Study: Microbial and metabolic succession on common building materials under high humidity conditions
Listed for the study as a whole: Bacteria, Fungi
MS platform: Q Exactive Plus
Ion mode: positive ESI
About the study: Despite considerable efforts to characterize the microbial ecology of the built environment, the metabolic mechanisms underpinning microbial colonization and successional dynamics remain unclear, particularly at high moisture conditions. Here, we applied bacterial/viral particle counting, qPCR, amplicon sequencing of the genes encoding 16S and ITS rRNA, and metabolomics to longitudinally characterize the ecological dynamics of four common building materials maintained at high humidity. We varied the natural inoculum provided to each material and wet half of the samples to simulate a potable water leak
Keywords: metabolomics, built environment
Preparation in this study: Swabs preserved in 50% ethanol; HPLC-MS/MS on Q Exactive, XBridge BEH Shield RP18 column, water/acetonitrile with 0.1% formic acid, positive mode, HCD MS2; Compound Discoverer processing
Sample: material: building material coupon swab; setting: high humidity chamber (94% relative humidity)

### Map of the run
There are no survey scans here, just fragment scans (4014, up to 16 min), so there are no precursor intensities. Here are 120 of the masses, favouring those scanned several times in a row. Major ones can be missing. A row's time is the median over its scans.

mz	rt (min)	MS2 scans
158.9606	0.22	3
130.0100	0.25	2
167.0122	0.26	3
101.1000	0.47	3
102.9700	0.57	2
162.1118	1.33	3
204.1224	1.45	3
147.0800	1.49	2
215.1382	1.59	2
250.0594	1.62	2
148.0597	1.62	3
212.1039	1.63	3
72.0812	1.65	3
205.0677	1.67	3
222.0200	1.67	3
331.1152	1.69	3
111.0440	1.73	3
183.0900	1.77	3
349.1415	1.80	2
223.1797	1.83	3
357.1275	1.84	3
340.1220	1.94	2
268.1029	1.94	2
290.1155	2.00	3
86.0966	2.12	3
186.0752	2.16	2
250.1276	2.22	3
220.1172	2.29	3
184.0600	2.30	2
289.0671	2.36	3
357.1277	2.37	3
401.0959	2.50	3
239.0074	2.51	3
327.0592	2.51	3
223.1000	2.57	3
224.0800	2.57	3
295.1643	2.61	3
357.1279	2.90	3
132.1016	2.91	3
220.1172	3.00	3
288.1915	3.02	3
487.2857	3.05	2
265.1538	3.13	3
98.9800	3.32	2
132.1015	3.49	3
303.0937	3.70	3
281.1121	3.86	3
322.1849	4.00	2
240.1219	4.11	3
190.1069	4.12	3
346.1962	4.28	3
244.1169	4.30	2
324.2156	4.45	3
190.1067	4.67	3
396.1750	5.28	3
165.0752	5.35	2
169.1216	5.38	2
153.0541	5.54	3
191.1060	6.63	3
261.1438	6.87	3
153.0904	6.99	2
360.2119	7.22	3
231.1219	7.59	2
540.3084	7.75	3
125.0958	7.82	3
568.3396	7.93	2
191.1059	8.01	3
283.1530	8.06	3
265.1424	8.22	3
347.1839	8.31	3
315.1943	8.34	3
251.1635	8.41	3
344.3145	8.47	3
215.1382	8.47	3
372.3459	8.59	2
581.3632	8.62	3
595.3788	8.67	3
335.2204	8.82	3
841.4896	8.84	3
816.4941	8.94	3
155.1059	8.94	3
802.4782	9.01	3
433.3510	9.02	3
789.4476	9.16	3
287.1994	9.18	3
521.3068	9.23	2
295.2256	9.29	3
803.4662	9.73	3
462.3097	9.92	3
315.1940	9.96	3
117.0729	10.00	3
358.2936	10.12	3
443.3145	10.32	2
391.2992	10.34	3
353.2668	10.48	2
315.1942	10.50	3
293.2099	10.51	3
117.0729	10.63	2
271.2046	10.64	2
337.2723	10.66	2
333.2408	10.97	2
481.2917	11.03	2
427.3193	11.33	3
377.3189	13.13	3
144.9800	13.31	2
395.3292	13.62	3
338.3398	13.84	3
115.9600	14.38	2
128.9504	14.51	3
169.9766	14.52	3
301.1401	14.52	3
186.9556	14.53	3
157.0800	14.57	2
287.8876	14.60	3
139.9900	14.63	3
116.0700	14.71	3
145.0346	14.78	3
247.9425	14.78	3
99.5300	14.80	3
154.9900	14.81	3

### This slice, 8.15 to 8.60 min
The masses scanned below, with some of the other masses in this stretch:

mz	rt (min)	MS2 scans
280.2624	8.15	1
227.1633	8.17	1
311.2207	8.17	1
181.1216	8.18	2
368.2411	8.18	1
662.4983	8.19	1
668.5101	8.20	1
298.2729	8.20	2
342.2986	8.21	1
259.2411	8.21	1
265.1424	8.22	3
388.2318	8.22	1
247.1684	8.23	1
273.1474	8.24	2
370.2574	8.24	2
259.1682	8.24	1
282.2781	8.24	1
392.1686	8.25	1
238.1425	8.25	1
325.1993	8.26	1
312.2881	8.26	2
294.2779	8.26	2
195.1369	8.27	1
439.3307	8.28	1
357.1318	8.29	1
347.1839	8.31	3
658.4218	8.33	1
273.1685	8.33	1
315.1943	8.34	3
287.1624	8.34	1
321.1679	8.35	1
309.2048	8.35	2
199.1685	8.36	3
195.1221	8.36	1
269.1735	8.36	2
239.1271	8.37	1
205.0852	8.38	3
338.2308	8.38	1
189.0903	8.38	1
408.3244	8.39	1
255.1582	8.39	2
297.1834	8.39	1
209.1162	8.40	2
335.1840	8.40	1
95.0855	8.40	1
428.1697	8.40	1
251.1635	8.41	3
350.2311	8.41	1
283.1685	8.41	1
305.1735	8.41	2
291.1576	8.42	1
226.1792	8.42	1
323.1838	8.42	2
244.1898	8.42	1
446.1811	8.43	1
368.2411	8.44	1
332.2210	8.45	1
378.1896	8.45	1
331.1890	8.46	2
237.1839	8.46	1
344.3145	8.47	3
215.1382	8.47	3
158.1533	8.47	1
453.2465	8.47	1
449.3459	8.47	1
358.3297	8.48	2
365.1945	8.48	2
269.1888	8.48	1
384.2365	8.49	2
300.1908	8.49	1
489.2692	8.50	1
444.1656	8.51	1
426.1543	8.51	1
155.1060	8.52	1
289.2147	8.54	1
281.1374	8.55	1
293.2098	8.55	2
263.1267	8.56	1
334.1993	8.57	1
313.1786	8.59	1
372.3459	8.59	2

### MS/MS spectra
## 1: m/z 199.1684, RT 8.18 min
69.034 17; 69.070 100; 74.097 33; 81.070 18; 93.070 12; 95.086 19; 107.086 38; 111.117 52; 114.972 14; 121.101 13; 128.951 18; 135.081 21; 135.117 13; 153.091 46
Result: Ion formula C12H23O2+; adduct and structure open.
Assigned peaks: 135.117 C10H15+; 121.101 C9H13+; 111.117 C8H15+; 107.086 C8H11+; 95.086 C7H11+; 93.070 C7H9+; 81.070 C6H9+; 69.070 C5H9+; 69.034 C4H5O+

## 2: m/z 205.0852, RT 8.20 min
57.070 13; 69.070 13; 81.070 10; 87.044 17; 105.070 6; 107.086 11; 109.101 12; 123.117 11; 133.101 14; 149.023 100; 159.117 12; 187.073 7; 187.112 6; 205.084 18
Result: Ion formula C12H13O3+; adduct and structure open.
Assigned peaks: 205.084 C12H13O3+ precursor; 149.023 C8H5O3+; 133.101 C10H13+; 107.086 C8H11+; 105.070 C8H9+; 87.044 C4H7O2+; 81.070 C6H9+; 69.070 C5H9+; 57.070 C4H9+

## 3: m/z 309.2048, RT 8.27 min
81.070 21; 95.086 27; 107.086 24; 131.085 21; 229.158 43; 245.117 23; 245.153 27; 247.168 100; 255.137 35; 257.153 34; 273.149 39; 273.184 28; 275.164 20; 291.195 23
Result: Ion formula C18H29O4+; adduct and structure open.
Assigned peaks: 291.195 C18H27O3+; 275.164 C17H23O3+; 273.184 C18H25O2+; 257.153 C17H21O2+; 247.168 C16H23O2+; 245.153 C16H21O2+; 229.158 C16H21O+; 131.085 C10H11+; 107.086 C8H11+; 95.086 C7H11+; 81.070 C6H9+

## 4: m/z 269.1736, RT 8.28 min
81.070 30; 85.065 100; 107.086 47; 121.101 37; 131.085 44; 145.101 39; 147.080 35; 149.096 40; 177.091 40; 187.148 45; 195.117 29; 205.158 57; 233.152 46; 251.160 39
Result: C15H25O4+; most likely C15H24O4 as [M+H]+. No structure assigned.
Assigned peaks: 233.152 C15H21O2+; 205.158 C14H21O+; 187.148 C14H19+; 149.096 C10H13O+; 147.080 C10H11O+; 145.101 C11H13+; 131.085 C10H11+; 121.101 C9H13+; 107.086 C8H11+; 85.065 C5H9O+; 81.070 C6H9+

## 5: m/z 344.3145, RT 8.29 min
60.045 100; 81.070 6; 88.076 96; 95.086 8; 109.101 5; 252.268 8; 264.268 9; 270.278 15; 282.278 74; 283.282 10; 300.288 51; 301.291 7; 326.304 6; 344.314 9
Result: C20H42NO3+; most likely C20H41NO3 as [M+H]+. No structure assigned.
Assigned peaks: 344.314 C20H42NO3+ precursor; 326.304 C20H40NO2+; 300.288 C18H38NO2+; 282.278 C18H36NO+; 270.278 C17H36NO+; 264.268 C18H34N+; 252.268 C17H34N+; 109.101 C8H13+; 95.086 C7H11+; 88.076 C4H10NO+; 81.070 C6H9+; 60.045 C2H6NO+
Structure candidates for C20H41NO3 [M+H]+, most likely first: 4-(hydroxymethyl)-2-methyl-6-tetradecyl-1,3-oxazinan-5-ol, CCCCCCCCCCCCCCC1OC(C)NC(CO)C1O: 0.39; other: 0.61

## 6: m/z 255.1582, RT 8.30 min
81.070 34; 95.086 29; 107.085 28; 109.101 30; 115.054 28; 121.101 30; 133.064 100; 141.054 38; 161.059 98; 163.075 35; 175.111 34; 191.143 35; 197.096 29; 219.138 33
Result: Best ion formula, uncertain: C14H23O4+.
Assigned peaks: 219.138 C14H19O2+; 191.143 C13H19O+; 175.111 C12H15O+; 141.054 C7H9O3+; 133.064 C9H9O+; 121.101 C9H13+; 115.054 C9H7+; 109.101 C8H13+; 107.085 C8H11+; 95.086 C7H11+; 81.070 C6H9+

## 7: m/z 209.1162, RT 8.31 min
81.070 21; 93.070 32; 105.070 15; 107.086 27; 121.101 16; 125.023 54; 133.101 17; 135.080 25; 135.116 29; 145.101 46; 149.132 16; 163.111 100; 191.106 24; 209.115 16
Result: Ion formula C12H17O3+; adduct and structure open.
Assigned peaks: 209.115 C12H17O3+ precursor; 191.106 C12H15O2+; 163.111 C11H15O+; 145.101 C11H13+; 135.116 C10H15+; 135.080 C9H11O+; 133.101 C10H13+; 125.023 C6H5O3+; 121.101 C9H13+; 107.086 C8H11+; 105.070 C8H9+; 93.070 C7H9+; 81.070 C6H9+

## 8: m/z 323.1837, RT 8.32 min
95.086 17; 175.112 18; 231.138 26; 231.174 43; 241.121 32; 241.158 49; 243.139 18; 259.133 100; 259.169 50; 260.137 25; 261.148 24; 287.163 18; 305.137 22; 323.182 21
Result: C18H27O5+; most likely C18H26O5 as [M+H]+. No structure assigned.
Assigned peaks: 323.182 C18H27O5+ precursor; 287.163 C18H23O3+; 261.148 C16H21O3+; 259.169 C17H23O2+; 259.133 C16H19O3+; 243.139 C16H19O2+; 241.158 C17H21O+; 241.121 C16H17O2+; 231.174 C16H23O+; 231.138 C15H19O2+; 175.112 C12H15O+; 95.086 C7H11+

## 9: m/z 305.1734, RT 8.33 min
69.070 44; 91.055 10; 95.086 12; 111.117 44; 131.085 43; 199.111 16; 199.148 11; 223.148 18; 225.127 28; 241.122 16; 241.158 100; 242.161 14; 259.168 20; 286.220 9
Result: Elutes with scan 8, and together they fit one molecule, C18H26O5, as [M+H]+ there and [M+H-H2O]+ here. That would make the ion C18H25O4+.
Assigned peaks: 259.168 C17H23O2+; 241.158 C17H21O+; 241.122 C16H17O2+; 225.127 C16H17O+; 223.148 C17H19+; 199.148 C15H19+; 199.111 C14H15O+; 131.085 C10H11+; 111.117 C8H15+; 95.086 C7H11+; 91.055 C7H7+; 69.070 C5H9+

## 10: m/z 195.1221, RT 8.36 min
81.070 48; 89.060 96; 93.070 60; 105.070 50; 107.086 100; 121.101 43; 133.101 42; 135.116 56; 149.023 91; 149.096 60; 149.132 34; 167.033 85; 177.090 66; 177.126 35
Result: Best ion formula, uncertain: C8H19O5+.

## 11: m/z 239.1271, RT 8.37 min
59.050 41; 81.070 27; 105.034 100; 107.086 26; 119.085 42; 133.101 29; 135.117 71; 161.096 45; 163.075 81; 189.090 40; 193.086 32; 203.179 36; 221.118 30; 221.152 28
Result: C13H19O4+; most likely C13H18O4 as [M+H]+. No structure assigned.
Assigned peaks: 221.118 C13H17O3+; 193.086 C11H13O3+; 189.090 C12H13O2+; 163.075 C10H11O2+; 161.096 C11H13O+; 135.117 C10H15+; 133.101 C10H13+; 119.085 C9H11+; 107.086 C8H11+; 105.034 C7H5O+; 81.070 C6H9+; 59.050 C3H7O+

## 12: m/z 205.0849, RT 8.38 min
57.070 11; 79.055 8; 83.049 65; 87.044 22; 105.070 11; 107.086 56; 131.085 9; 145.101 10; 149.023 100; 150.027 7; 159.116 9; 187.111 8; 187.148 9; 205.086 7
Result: Ion formula C12H13O3+; adduct and structure open.
Assigned peaks: 205.086 C12H13O3+ precursor; 149.023 C8H5O3+; 131.085 C10H11+; 107.086 C8H11+; 105.070 C8H9+; 87.044 C4H7O2+; 83.049 C5H7O+; 79.055 C6H7+; 57.070 C4H9+

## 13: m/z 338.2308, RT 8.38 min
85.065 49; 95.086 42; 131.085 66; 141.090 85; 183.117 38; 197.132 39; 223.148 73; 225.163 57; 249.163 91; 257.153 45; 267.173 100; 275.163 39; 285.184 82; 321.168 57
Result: C19H32NO4+; most likely C19H28O4 as [M+NH4]+. No structure assigned.
Assigned peaks: 285.184 C19H25O2+; 275.163 C17H23O3+; 267.173 C19H23O+; 257.153 C17H21O2+; 249.163 C19H21+; 225.163 C17H21+; 223.148 C17H19+; 183.117 C14H15+; 141.090 C8H13O2+; 131.085 C10H11+; 95.086 C7H11+; 85.065 C5H9O+
Structure candidates for C19H28O4 [M+NH4]+, most likely first: Monacolin J, CC1C=C2C=CC(C)C(CCC3CC(O)CC(=O)O3)C2C(O)C1: 0.08; CC12CCC(O)CC1=CC(O)C1C2CCC2(C)C(=O)CC(O)C12: 0.07; CC12CC(O)C3C(C(O)C=C4CC(O)CCC43C)C1CCC2=O: 0.06; other: 0.79

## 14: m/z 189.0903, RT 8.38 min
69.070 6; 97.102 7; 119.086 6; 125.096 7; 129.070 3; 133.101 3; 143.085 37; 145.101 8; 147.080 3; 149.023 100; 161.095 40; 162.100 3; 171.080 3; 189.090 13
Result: Ion formula C12H13O2+; adduct and structure open. Some main peaks are unassigned, so the spectrum may be mixed.

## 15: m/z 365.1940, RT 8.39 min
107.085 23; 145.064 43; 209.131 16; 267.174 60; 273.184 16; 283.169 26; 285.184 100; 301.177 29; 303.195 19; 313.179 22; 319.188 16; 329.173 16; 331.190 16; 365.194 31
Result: C20H29O6+; most likely C20H28O6 as [M+H]+. No structure assigned.
Assigned peaks: 365.194 C20H29O6+ precursor; 329.173 C20H25O4+; 303.195 C19H27O3+; 285.184 C19H25O2+; 283.169 C19H23O2+; 273.184 C18H25O2+; 267.174 C19H23O+; 145.064 C10H9O+; 107.085 C8H11+

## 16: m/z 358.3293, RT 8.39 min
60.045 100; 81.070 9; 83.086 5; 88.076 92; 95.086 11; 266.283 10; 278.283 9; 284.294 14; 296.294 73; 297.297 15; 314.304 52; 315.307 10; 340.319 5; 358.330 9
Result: Ion formula C21H44NO3+; adduct and structure open.
Assigned peaks: 358.330 C21H44NO3+ precursor; 314.304 C19H40NO2+; 296.294 C19H38NO+; 284.294 C18H38NO+; 278.283 C19H36N+; 266.283 C18H36N+; 95.086 C7H11+; 88.076 C4H10NO+; 83.086 C6H11+; 81.070 C6H9+; 60.045 C2H6NO+

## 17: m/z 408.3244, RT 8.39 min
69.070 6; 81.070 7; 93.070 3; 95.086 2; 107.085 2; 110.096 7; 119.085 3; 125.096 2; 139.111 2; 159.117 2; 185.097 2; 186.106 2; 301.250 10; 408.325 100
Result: Small ions: 159.117 C12H15+, 125.096 C8H13O+, 119.085 C9H11+, 110.096 C7H12N+, 107.085 C8H11+, 95.086 C7H11+, 93.070 C7H9+, 81.070 C6H9+, 69.070 C5H9+. No formula scored well. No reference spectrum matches.

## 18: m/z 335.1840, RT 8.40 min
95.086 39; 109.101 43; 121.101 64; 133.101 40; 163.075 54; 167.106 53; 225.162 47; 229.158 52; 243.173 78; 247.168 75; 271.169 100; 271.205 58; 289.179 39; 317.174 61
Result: Ion formula C19H27O5+; adduct and structure open.
Assigned peaks: 317.174 C19H25O4+; 289.179 C18H25O3+; 271.169 C18H23O2+; 247.168 C16H23O2+; 243.173 C17H23O+; 229.158 C16H21O+; 225.162 C17H21+; 167.106 C10H15O2+; 163.075 C10H11O2+; 133.101 C10H13+; 121.101 C9H13+; 109.101 C8H13+; 95.086 C7H11+

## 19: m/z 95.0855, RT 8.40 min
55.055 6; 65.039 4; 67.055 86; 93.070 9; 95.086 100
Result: Ion formula C7H11+; adduct and structure open.
Assigned peaks: 95.086 C7H11+ precursor; 67.055 C5H7+; 65.039 C5H5+; 55.055 C4H7+

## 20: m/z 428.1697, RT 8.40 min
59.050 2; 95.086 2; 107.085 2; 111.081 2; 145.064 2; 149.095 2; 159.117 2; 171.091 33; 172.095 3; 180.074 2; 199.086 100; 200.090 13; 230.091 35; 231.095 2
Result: C24H22N5O3+; most likely C24H21N5O3 as [M+H]+. No structure assigned. Class: Diazanaphthalenes.
Assigned peaks: 230.091 C12H12N3O2+; 199.086 C12H11N2O+; 171.091 C11H11N2+

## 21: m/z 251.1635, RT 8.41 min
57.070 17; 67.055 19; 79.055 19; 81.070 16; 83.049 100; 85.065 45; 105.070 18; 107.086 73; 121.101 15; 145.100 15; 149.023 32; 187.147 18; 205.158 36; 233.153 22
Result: Elutes with scan 4, and together they fit one molecule, C15H24O4, as [M+H]+ there and [M+H-H2O]+ here. So this ion is probably C15H23O3+.
Assigned peaks: 233.153 C15H21O2+; 205.158 C14H21O+; 187.147 C14H19+; 145.100 C11H13+; 121.101 C9H13+; 107.086 C8H11+; 105.070 C8H9+; 85.065 C5H9O+; 83.049 C5H7O+; 81.070 C6H9+; 79.055 C6H7+; 67.055 C5H7+; 57.070 C4H9+

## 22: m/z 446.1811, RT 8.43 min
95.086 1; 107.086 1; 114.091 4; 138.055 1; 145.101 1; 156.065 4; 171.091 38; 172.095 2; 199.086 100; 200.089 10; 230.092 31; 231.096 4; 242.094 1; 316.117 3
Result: [M+H]+ of C24H23N5O4. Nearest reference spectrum Fumiquinazoline a, c12ccccc1N1C(=O)C(C)NC1C2(O)CC1C(=O)NC(C)c2nc3ccccc3c(=O)n21; the fit is partial, so an isomer is as likely. Compound class: Organoheterocyclic compounds > Diazanaphthalenes.
Assigned peaks: 230.092 C12H12N3O2+; 199.086 C12H11N2O+; 171.091 C11H11N2+; 156.065 C7H10NO3+

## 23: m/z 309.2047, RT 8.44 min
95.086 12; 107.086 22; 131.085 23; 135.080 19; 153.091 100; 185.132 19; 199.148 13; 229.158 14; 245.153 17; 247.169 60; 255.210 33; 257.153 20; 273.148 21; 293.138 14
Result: Ion formula C18H29O4+; adduct and structure open.
Assigned peaks: 257.153 C17H21O2+; 247.169 C16H23O2+; 245.153 C16H21O2+; 229.158 C16H21O+; 199.148 C15H19+; 153.091 C9H13O2+; 135.080 C9H11O+; 131.085 C10H11+; 107.086 C8H11+; 95.086 C7H11+

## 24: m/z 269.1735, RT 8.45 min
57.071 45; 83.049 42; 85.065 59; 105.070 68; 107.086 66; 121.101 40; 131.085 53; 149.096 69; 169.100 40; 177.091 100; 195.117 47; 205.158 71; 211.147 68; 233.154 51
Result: C15H25O4+; most likely C15H24O4 as [M+H]+. No structure assigned.
Assigned peaks: 233.154 C15H21O2+; 205.158 C14H21O+; 149.096 C10H13O+; 131.085 C10H11+; 121.101 C9H13+; 107.086 C8H11+; 105.070 C8H9+; 85.065 C5H9O+; 83.049 C5H7O+; 57.071 C4H9+

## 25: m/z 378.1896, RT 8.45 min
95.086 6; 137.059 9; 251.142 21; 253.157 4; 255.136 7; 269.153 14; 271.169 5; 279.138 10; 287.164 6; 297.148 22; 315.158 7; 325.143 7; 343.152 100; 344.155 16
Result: C20H28NO6+; most likely C20H24O6 as [M+NH4]+. No structure assigned.

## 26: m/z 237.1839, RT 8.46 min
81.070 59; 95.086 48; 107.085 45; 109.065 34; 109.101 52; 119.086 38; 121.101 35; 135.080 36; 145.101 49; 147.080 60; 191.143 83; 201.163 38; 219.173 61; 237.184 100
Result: C15H25O2+; most likely C15H24O2 as [M+H]+. No structure assigned.
Assigned peaks: 237.184 C15H25O2+ precursor; 201.163 C15H21+; 191.143 C13H19O+; 135.080 C9H11O+; 121.101 C9H13+; 119.086 C9H11+; 109.101 C8H13+; 109.065 C7H9O+; 107.085 C8H11+; 95.086 C7H11+; 81.070 C6H9+
Structure candidates for C15H24O2 [M+H]+, most likely first: Capsidiol, C=C(C)C1CC=C2C(O)CC(O)C(C)C2(C)C1: 0.14; CC(C)=CCCC(C)C12C=CC(C)(CC1)OO2: 0.03; other: 0.83

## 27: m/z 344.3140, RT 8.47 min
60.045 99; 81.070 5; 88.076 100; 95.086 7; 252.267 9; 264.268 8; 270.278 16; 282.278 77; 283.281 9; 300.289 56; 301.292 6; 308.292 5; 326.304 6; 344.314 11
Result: C20H42NO3+; most likely C20H41NO3 as [M+H]+. No structure assigned.
Assigned peaks: 344.314 C20H42NO3+ precursor; 326.304 C20H40NO2+; 300.289 C18H38NO2+; 282.278 C18H36NO+; 270.278 C17H36NO+; 264.268 C18H34N+; 252.267 C17H34N+; 95.086 C7H11+; 88.076 C4H10NO+; 81.070 C6H9+; 60.045 C2H6NO+
Structure candidates for C20H41NO3 [M+H]+, most likely first: 4-(hydroxymethyl)-2-methyl-6-tetradecyl-1,3-oxazinan-5-ol, CCCCCCCCCCCCCCC1OC(C)NC(CO)C1O: 0.39; other: 0.61

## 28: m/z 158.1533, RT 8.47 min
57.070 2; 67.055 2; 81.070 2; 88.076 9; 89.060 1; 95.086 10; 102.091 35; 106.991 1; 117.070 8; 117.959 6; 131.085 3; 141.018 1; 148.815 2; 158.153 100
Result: C9H20NO+; most likely C9H19NO as [M+H]+. No structure assigned.
Assigned peaks: 158.153 C9H20NO+ precursor; 102.091 C5H12NO+; 95.086 C7H11+; 88.076 C4H10NO+; 81.070 C6H9+; 67.055 C5H7+; 57.070 C4H9+

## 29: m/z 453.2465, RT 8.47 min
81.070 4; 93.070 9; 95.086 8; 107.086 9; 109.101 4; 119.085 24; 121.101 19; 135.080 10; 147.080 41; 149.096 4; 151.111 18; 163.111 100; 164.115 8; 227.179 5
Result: C24H37O8+; most likely C24H36O8 as [M+H]+. No structure assigned.
Assigned peaks: 227.179 C17H23+; 163.111 C11H15O+; 151.111 C10H15O+; 149.096 C10H13O+; 147.080 C10H11O+; 135.080 C9H11O+; 121.101 C9H13+; 119.085 C9H11+; 109.101 C8H13+; 107.086 C8H11+; 95.086 C7H11+; 93.070 C7H9+; 81.070 C6H9+

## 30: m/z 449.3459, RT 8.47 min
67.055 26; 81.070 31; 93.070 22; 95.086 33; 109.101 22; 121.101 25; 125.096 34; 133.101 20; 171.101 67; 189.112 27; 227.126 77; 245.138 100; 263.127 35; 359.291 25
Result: Small ions: 171.101 C9H15O3+, 133.101 C10H13+, 125.096 C8H13O+, 121.101 C9H13+, 109.101 C8H13+, 95.086 C7H11+, 93.070 C7H9+, 81.070 C6H9+, 67.055 C5H7+. No formula scored well. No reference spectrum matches.

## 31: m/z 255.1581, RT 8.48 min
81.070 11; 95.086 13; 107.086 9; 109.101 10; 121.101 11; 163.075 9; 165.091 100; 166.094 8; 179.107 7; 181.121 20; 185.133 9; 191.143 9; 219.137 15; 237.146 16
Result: Ion formula C14H23O4+; adduct and structure open.
Assigned peaks: 219.137 C14H19O2+; 191.143 C13H19O+; 181.121 C11H17O2+; 179.107 C11H15O2+; 165.091 C10H13O2+; 121.101 C9H13+; 109.101 C8H13+; 107.086 C8H11+; 95.086 C7H11+; 81.070 C6H9+

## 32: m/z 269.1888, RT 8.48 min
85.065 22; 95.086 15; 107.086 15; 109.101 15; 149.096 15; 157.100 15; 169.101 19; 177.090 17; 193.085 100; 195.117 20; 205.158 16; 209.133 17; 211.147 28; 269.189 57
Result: Ion formula C19H25O+; adduct and structure open. A better scan would help confirm this.
Assigned peaks: 269.189 C19H25O+ precursor; 211.147 C16H19+; 209.133 C16H17+; 205.158 C14H21O+; 195.117 C15H15+; 169.101 C13H13+; 157.100 C12H13+; 149.096 C10H13O+; 109.101 C8H13+; 107.086 C8H11+; 95.086 C7H11+; 85.065 C5H9O+

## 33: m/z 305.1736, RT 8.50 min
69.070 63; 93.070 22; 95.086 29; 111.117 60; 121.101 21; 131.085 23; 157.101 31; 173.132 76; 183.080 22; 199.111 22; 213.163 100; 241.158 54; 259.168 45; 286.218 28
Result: Appears at about the same time as scan 8, and together they fit one molecule, C18H26O5, as [M+H]+ there and [M+H-H2O]+ here. That would make the ion C18H25O4+.
Assigned peaks: 259.168 C17H23O2+; 241.158 C17H21O+; 213.163 C16H21+; 199.111 C14H15O+; 173.132 C13H17+; 157.101 C12H13+; 131.085 C10H11+; 121.101 C9H13+; 111.117 C8H15+; 95.086 C7H11+; 93.070 C7H9+; 69.070 C5H9+

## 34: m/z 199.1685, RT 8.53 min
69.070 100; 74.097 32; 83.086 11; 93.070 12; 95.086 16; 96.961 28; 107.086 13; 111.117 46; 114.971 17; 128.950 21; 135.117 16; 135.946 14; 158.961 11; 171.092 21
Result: C12H23O2+; most likely C12H22O2 as [M+H]+. No structure assigned.
Assigned peaks: 135.117 C10H15+; 111.117 C8H15+; 107.086 C8H11+; 95.086 C7H11+; 93.070 C7H9+; 83.086 C6H11+; 69.070 C5H9+

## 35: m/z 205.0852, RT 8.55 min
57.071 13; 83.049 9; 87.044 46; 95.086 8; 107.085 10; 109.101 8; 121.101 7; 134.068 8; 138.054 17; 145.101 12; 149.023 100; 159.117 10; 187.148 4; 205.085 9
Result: Ion formula C12H13O3+; adduct and structure open. A better scan would help confirm this.
Assigned peaks: 205.085 C12H13O3+ precursor; 149.023 C8H5O3+; 121.101 C9H13+; 107.085 C8H11+; 87.044 C4H7O2+; 83.049 C5H7O+; 57.071 C4H9+

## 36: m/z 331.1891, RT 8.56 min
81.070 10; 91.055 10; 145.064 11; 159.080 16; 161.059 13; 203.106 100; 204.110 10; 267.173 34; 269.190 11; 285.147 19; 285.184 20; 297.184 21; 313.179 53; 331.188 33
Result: Ion formula C20H27O4+; adduct and structure open. Class: Prenol lipids.
Assigned peaks: 331.188 C20H27O4+ precursor; 313.179 C20H25O3+; 285.184 C19H25O2+; 285.147 C18H21O3+; 269.190 C19H25O+; 267.173 C19H23O+; 203.106 C13H15O2+; 161.059 C10H9O2+; 159.080 C11H11O+; 145.064 C10H9O+; 91.055 C7H7+; 81.070 C6H9+

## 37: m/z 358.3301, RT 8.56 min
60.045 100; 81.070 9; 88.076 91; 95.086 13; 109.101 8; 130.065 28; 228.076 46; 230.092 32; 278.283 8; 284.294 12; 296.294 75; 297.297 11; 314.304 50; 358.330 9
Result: Ion formula C21H44NO3+; adduct and structure open.
Assigned peaks: 358.330 C21H44NO3+ precursor; 314.304 C19H40NO2+; 296.294 C19H38NO+; 284.294 C18H38NO+; 278.283 C19H36N+; 109.101 C8H13+; 95.086 C7H11+; 88.076 C4H10NO+; 81.070 C6H9+; 60.045 C2H6NO+

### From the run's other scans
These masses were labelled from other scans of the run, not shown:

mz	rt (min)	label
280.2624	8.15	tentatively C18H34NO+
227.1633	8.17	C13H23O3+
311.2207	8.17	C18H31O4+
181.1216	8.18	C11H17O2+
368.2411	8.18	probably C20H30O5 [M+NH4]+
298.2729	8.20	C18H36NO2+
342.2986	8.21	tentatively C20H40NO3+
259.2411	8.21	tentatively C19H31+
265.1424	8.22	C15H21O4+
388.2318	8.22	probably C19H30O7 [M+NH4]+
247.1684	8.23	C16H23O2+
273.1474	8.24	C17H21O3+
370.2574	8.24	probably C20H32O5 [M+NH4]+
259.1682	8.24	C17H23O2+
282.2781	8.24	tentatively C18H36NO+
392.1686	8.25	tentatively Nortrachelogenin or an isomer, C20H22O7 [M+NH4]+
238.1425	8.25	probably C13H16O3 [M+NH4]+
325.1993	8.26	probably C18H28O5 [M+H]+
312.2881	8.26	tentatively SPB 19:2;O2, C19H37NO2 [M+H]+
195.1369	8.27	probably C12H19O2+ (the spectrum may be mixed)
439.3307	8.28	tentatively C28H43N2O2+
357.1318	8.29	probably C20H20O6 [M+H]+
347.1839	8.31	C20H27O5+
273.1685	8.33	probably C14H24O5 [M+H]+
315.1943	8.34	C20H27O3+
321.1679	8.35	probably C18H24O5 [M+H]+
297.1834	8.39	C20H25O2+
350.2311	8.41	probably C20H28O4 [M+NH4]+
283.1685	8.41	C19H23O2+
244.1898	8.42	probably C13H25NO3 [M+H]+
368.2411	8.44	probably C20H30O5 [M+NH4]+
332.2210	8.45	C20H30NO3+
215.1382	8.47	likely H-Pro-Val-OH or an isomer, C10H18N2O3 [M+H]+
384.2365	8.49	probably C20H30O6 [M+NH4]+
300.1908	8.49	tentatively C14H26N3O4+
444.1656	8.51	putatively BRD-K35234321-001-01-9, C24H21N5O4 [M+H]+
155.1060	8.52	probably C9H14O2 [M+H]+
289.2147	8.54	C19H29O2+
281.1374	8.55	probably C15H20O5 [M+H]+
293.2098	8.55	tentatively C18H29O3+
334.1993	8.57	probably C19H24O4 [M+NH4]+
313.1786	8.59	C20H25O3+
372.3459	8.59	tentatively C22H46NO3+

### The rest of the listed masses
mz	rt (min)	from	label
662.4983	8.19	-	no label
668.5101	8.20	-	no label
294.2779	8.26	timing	probably [M+H-H2O]+ of the molecule that gives 312.2881 (tentatively SPB 19:2;O2)
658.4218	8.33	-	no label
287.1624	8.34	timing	probably [M+H-2H2O]+ of the molecule that gives 323.1838 (C18H26O5)
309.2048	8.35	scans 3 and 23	C18H29O4+
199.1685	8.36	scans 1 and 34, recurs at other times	probably C12H22O2 [M+H]+ (perhaps background, or a peak's tail)
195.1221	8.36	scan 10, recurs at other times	tentatively C8H19O5+ (perhaps background, or a peak's tail)
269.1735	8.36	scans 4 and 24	probably C15H24O4 [M+H]+
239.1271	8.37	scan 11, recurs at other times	probably C13H18O4 [M+H]+ (perhaps background, or a peak's tail)
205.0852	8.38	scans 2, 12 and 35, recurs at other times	C12H13O3+ (perhaps background, or a peak's tail)
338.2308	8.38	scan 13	probably C19H28O4 [M+NH4]+
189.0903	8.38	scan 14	probably C12H13O2+ (the spectrum may be mixed)
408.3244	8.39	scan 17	no label
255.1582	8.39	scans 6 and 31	tentatively C14H23O4+
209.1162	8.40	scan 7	C12H17O3+
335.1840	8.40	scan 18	C19H27O5+
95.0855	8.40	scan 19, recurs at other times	C7H11+ (perhaps background, or a peak's tail)
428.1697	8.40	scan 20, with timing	probably [M+H-H2O]+ of the molecule that gives 446.1811 (tentatively Fumiquinazoline a or an isomer)
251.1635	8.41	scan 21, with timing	probably [M+H-H2O]+ of the molecule that gives 269.1735 (C15H24O4)
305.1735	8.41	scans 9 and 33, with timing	probably [M+H-H2O]+ of the molecule that gives 323.1838 (C18H26O5)
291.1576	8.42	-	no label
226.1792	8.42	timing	probably [M+H-H2O]+ of the molecule that gives 244.1898 (C13H25NO3)
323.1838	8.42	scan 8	probably C18H26O5 [M+H]+
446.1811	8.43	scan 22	tentatively Fumiquinazoline a or an isomer, C24H23N5O4 [M+H]+
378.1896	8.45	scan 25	probably C20H24O6 [M+NH4]+
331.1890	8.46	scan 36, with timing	probably [M+H-2H2O]+ of the molecule that gives 384.2365 (C20H30O6)
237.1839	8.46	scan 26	probably C15H24O2 [M+H]+
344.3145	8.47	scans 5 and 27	probably C20H41NO3 [M+H]+
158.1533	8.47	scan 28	probably C9H19NO [M+H]+
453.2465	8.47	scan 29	probably C24H36O8 [M+H]+
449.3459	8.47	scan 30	no label
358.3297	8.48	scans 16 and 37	C21H44NO3+
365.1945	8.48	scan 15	probably C20H28O6 [M+H]+
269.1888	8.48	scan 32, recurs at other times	probably C19H25O+ (perhaps background, or a peak's tail)
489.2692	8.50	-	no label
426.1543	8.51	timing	probably [M+H-H2O]+ of the molecule that gives 444.1656 (putatively BRD-K35234321-001-01-9)
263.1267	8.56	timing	probably [M+H-H2O]+ of the molecule that gives 281.1374 (C15H20O5)

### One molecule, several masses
- At 8.26 min, 2 masses probably come from one molecule, tentatively SPB 19:2;O2 (C19H37NO2): 312.2881 [M+H]+ and 294.2779 [M+H-H2O]+.
- At 8.36 min, 2 masses probably come from one molecule, C15H24O4: 269.1735 [M+H]+ and 251.1635 [M+H-H2O]+.
- At 8.42 min, 3 masses probably come from one molecule, C18H26O5: 323.1838 [M+H]+, 305.1735 [M+H-H2O]+ and 287.1624 [M+H-2H2O]+.
- At 8.42 min, 2 masses probably come from one molecule, C13H25NO3: 244.1898 [M+H]+ and 226.1792 [M+H-H2O]+.
- At 8.43 min, 2 masses probably come from one molecule, tentatively Fumiquinazoline a or an isomer (C24H23N5O4): 446.1811 [M+H]+ and 428.1697 [M+H-H2O]+.
- At 8.49 min, 2 masses probably come from one molecule, C20H30O6: 384.2365 [M+NH4]+ and 331.1890 [M+H-2H2O]+.
- At 8.51 min, 2 masses probably come from one molecule, putatively BRD-K35234321-001-01-9 (C24H21N5O4): 444.1656 [M+H]+ and 426.1543 [M+H-H2O]+.
- At 8.55 min, 2 masses probably come from one molecule, C15H20O5: 281.1374 [M+H]+ and 263.1267 [M+H-H2O]+.